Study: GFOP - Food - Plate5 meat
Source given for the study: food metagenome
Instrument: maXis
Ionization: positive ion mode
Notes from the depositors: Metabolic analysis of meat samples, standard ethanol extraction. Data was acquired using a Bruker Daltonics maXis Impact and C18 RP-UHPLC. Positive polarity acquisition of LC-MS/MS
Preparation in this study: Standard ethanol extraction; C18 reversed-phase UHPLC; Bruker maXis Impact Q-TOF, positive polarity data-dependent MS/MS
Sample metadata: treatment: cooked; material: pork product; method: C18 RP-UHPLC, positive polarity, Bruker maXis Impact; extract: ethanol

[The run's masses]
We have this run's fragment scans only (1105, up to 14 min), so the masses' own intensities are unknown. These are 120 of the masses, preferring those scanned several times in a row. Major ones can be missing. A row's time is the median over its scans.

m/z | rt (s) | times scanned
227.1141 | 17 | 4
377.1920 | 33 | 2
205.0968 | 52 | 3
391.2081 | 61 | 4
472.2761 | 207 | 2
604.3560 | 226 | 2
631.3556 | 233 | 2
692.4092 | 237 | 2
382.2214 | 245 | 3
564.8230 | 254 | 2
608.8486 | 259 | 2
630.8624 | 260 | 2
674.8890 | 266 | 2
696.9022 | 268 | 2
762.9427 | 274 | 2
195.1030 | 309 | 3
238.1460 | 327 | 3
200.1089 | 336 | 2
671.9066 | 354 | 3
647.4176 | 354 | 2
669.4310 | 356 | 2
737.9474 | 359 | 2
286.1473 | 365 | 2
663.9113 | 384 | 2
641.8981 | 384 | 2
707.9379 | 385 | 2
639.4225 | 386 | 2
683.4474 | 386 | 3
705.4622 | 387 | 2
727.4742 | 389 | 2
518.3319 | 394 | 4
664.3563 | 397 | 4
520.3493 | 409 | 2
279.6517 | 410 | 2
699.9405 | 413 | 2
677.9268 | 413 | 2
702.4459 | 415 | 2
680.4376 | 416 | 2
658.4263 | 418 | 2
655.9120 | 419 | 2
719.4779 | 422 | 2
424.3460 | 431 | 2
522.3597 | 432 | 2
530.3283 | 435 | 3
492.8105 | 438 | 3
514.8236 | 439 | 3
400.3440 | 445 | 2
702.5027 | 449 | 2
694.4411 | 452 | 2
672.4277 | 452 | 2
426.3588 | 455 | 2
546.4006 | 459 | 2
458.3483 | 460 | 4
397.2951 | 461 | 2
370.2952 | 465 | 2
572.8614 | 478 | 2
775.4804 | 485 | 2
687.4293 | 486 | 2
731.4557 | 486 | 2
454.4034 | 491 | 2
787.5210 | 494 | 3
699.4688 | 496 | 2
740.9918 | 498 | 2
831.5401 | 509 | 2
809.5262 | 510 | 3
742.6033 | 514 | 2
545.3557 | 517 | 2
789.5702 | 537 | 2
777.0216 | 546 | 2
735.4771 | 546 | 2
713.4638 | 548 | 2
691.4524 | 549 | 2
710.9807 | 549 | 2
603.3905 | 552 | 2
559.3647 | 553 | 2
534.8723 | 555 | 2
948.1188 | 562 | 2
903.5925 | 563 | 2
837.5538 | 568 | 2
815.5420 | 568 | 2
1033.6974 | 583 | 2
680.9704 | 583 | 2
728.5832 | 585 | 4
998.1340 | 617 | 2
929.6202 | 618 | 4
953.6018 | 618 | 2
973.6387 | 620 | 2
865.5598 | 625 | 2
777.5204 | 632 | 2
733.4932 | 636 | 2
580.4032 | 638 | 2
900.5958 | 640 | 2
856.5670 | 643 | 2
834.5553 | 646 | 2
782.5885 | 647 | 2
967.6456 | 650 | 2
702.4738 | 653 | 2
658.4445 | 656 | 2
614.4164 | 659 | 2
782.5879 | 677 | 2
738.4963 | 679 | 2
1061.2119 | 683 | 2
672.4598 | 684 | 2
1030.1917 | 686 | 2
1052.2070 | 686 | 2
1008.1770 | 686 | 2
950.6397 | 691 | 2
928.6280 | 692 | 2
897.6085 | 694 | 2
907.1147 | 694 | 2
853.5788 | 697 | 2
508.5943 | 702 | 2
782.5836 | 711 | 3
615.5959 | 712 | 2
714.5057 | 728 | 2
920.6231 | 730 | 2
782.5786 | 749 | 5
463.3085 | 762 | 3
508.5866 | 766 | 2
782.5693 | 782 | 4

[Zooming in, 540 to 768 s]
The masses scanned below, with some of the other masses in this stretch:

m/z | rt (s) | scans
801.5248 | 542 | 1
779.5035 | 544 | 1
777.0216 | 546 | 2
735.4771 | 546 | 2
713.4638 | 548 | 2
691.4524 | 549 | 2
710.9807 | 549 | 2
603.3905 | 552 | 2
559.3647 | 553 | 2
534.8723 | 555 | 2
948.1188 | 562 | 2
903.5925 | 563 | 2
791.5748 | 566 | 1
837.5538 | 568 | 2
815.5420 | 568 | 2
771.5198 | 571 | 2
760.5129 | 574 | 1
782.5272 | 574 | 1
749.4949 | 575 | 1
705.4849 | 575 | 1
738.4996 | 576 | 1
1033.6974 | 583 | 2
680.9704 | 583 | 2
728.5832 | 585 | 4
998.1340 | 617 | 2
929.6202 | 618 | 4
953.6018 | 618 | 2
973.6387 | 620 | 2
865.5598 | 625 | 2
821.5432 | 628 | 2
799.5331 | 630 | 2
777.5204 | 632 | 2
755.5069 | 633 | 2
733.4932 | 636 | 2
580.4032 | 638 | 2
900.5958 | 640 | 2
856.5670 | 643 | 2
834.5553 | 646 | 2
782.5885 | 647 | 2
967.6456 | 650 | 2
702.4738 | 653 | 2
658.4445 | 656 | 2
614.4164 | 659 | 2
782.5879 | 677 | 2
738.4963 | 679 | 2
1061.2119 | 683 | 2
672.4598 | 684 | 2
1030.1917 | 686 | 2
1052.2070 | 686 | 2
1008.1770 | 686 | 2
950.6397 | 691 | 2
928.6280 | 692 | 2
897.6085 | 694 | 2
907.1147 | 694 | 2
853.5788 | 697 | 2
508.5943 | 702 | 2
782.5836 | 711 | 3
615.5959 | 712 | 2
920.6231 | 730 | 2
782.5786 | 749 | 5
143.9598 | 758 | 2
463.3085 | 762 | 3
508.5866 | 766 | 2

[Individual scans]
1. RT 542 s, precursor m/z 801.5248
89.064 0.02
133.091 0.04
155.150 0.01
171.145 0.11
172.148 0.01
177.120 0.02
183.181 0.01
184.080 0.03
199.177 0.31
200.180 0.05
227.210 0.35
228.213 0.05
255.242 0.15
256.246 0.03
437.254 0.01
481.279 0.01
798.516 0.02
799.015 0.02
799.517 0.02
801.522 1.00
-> Ion formula probably C45H79KO7P+. Another ion of the same compound would help confirm this.

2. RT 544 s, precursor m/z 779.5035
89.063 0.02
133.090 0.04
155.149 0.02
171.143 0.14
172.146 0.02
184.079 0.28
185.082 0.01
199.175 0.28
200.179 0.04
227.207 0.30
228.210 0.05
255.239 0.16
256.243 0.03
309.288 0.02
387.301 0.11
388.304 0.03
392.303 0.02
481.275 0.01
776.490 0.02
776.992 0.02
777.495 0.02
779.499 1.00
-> Composition C42H77KO8P+; not identified further. Another ion of the same compound would help confirm this.

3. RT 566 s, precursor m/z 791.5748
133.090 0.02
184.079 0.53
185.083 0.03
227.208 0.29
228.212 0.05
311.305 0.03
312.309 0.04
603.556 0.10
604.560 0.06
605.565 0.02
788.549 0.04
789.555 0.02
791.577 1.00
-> Ion formula probably C45H80N2O7P+. Another ion of the same compound would help confirm this.

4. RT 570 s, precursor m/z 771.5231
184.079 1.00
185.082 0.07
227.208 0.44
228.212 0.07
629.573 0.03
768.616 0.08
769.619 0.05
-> Ion formula probably C42H76O10P+. Another ion of the same compound would help confirm this. Much of the strong signal is not assigned to this ion.

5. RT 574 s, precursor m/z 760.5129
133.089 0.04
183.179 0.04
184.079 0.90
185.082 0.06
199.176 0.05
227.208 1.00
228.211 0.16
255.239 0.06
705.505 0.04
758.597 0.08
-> Ion formula probably C40H75NO10P+. Much of the strong signal is not assigned to this ion.

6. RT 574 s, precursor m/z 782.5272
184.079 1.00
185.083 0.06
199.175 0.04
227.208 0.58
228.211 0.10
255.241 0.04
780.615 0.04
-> Ion formula probably C43H77NO9P+. Much of the strong signal is not assigned to this ion.

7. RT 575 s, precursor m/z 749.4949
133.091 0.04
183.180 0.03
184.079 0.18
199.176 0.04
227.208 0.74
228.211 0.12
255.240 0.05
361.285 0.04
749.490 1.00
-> Ion formula probably C41H75KO7P+. Another ion of the same compound would help confirm this.

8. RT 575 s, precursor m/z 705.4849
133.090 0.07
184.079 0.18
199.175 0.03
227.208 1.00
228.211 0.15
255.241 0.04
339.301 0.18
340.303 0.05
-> Ion formula probably C39H71NaO7P+. Another ion of the same compound would help confirm this.

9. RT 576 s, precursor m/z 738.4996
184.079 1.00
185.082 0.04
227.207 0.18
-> Ion formula probably C41H73NO8P+. Much of the strong signal is not assigned to this ion.

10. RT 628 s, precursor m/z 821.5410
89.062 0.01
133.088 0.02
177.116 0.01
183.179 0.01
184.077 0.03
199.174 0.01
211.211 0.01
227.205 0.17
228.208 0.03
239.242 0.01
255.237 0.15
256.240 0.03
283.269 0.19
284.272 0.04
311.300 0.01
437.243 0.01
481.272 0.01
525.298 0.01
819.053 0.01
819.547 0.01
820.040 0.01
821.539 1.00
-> Ion formula probably C44H79NaO10P+. Another ion of the same compound would help confirm this.

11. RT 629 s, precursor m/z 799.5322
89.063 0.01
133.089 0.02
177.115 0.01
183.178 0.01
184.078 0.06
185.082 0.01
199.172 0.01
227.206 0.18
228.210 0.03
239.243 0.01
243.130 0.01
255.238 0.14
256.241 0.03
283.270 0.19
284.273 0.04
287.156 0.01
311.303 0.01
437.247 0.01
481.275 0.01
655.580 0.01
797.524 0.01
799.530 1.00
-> Composition C45H77NaO8P+; not identified further. Another ion of the same compound would help confirm this.

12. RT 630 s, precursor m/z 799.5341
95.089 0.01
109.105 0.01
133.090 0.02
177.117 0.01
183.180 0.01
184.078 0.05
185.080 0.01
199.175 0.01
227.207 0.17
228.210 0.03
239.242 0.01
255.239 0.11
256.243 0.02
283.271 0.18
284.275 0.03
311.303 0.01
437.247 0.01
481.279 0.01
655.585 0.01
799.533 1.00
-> Ion formula probably C45H77NaO8P+. Another ion of the same compound would help confirm this.

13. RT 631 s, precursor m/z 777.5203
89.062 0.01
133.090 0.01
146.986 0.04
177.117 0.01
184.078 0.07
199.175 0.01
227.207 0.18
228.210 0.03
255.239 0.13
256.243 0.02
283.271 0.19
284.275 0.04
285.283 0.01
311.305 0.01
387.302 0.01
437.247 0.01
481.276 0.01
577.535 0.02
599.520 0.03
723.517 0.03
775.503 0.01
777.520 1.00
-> Ion formula probably C43H74N2O8P+. Another ion of the same compound would help confirm this.

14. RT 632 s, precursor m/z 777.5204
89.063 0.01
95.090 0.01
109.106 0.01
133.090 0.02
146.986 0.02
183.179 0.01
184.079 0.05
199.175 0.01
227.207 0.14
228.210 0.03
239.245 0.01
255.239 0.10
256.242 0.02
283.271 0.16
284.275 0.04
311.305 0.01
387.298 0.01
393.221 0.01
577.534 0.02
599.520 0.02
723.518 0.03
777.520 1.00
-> Ion formula probably C43H74N2O8P+. Another ion of the same compound would help confirm this.

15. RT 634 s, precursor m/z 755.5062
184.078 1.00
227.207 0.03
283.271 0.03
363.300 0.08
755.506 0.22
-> Ion formula probably C45H72O7P+. Another ion of the same compound would help confirm this. Much of the strong signal is not assigned to this ion.

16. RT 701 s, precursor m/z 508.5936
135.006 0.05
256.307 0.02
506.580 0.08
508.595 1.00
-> Likely inorganic or metal-containing ion. A better scan would help confirm this.

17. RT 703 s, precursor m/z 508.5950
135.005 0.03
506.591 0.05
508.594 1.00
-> Likely inorganic or metal-containing ion. A better scan would help confirm this.

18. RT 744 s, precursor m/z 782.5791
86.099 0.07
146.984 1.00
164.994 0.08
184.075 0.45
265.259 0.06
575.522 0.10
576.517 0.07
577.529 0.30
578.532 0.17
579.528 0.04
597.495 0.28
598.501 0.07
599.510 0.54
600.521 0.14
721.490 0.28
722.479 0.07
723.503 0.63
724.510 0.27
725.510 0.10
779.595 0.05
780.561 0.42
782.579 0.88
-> Ion formula probably C42H82NNaO8P+. A better scan would help confirm this.
Assigned peaks:
- 782.579 precursor
- 723.503 C39H73NaO8P+ loss of C3H9N

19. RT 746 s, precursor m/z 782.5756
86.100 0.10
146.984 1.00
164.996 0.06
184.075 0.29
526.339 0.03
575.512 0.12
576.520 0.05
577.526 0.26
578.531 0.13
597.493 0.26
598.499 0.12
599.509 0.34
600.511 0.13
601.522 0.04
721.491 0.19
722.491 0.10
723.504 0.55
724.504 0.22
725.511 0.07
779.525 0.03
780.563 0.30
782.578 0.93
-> C42H82NNaO8P+; most likely C42H82NO8P as [M+Na]+. No structure assigned. A better scan would help confirm this.
Assigned peaks:
- 782.578 precursor
- 723.504 C39H73NaO8P+ loss of C3H9N
- 575.512 C37H67O4+

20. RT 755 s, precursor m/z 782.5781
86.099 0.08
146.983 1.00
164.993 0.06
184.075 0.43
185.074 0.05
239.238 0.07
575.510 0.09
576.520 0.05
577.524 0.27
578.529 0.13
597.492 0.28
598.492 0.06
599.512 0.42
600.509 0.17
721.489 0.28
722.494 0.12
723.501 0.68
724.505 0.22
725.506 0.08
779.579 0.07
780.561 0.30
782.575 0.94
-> Probably PC 34:1, C42H82NO8P, as [M+Na]+.
Assigned peaks:
- 782.575 precursor
- 723.501 C39H73NaO8P+ loss of C3H9N
- 239.238 C16H31O+
- 164.993 C2H7NaO5P+
- 146.983 C2H5NaO4P+
- 86.099 C5H12N+

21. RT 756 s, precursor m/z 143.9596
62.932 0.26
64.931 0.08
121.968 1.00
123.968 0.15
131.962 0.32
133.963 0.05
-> Likely inorganic or metal-containing ion.

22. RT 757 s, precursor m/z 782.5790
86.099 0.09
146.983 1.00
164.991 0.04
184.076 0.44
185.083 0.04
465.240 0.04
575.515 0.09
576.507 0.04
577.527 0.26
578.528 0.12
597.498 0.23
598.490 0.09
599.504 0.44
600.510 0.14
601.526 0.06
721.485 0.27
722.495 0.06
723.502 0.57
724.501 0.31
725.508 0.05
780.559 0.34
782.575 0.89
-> Probably PC 34:1, C42H82NO8P, as [M+Na]+.
Assigned peaks:
- 782.575 precursor
- 723.502 C39H73NaO8P+ loss of C3H9N
- 577.527 C37H69O4+
- 185.083 C9H13O4+
- 146.983 C2H5NaO4P+
- 86.099 C5H12N+

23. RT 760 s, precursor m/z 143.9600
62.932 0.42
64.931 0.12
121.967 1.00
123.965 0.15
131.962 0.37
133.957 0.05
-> Likely inorganic or metal-containing ion.

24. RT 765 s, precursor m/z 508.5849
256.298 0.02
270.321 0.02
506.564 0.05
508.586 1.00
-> C35H74N+; most likely C35H73N as [M+H]+. No structure assigned.

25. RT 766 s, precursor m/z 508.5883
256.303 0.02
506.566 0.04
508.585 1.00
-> Composition C35H74N+; not identified further. A better scan would help confirm this.

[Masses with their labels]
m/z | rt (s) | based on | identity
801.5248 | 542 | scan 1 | tentatively C45H79KO7P+
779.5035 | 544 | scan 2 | probably C42H77KO8P+, in a PEG-type series, so probably a contaminant
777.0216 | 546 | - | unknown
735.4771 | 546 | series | probably an ethoxylated polymer, one of a series 44.026 Da apart in neutral mass
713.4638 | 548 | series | probably an ethoxylated polymer, one of a series 44.026 Da apart in neutral mass
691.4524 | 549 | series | probably an ethoxylated polymer, one of a series 44.026 Da apart in neutral mass
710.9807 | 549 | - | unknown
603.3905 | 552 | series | probably an ethoxylated polymer, one of a series 44.026 Da apart in neutral mass
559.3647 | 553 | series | probably an ethoxylated polymer, one of a series 44.026 Da apart in neutral mass
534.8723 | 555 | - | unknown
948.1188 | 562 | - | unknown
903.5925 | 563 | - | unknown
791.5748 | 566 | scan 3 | tentatively C45H80N2O7P+
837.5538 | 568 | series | probably an ethoxylated polymer, one of a series 44.026 Da apart in neutral mass
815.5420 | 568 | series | probably an ethoxylated polymer, one of a series 44.026 Da apart in neutral mass
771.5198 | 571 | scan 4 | tentatively C42H76O10P+ (the spectrum may be mixed), in a PEG-type series, so probably a contaminant
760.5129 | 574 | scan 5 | tentatively C40H75NO10P+ (the spectrum may be mixed)
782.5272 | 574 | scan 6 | tentatively C43H77NO9P+ (the spectrum may be mixed)
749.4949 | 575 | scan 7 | tentatively C41H75KO7P+, in a PEG-type series, so probably a contaminant
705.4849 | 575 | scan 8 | tentatively C39H71NaO7P+
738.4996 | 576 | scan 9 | tentatively C41H73NO8P+ (the spectrum may be mixed)
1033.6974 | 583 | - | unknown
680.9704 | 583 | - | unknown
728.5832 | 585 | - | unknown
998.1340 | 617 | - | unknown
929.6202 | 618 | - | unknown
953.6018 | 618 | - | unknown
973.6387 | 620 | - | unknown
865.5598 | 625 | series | probably an ethoxylated polymer, one of a series 44.026 Da apart in neutral mass
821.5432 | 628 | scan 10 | tentatively C44H79NaO10P+, in a PEG-type series, so probably a contaminant
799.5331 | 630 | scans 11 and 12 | probably C45H77NaO8P+, in a PEG-type series, so probably a contaminant
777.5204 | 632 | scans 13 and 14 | tentatively C43H74N2O8P+
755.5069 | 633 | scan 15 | tentatively C45H72O7P+ (the spectrum may be mixed), in a PEG-type series, so probably a contaminant
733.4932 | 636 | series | probably an ethoxylated polymer, one of a series 44.026 Da apart in neutral mass
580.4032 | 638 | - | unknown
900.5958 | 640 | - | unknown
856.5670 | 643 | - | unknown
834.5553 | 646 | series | probably an ethoxylated polymer, one of a series 44.026 Da apart in neutral mass
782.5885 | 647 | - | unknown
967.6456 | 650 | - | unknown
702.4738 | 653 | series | probably an ethoxylated polymer, one of a series 44.026 Da apart in neutral mass
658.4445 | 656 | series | probably an ethoxylated polymer, one of a series 44.026 Da apart in neutral mass
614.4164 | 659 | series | probably an ethoxylated polymer, one of a series 44.026 Da apart in neutral mass
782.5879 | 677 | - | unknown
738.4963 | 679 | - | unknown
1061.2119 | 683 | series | probably an ethoxylated polymer, one of a series 44.026 Da apart in neutral mass
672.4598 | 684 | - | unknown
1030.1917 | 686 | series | probably an ethoxylated polymer, one of a series 44.026 Da apart in neutral mass
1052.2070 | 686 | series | probably an ethoxylated polymer, one of a series 44.026 Da apart in neutral mass
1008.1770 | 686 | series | probably an ethoxylated polymer, one of a series 44.026 Da apart in neutral mass
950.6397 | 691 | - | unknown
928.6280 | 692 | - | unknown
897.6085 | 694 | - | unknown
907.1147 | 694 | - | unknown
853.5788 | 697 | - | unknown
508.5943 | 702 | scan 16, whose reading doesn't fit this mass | unknown
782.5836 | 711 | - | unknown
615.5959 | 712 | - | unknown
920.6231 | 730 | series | probably an ethoxylated polymer, one of a series 44.026 Da apart in neutral mass
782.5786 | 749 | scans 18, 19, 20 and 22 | likely PC 34:1, C42H82NO8P [M+Na]+
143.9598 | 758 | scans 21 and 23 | probably an inorganic or metal-containing ion
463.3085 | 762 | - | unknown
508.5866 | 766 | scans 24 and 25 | probably C35H73N [M+H]+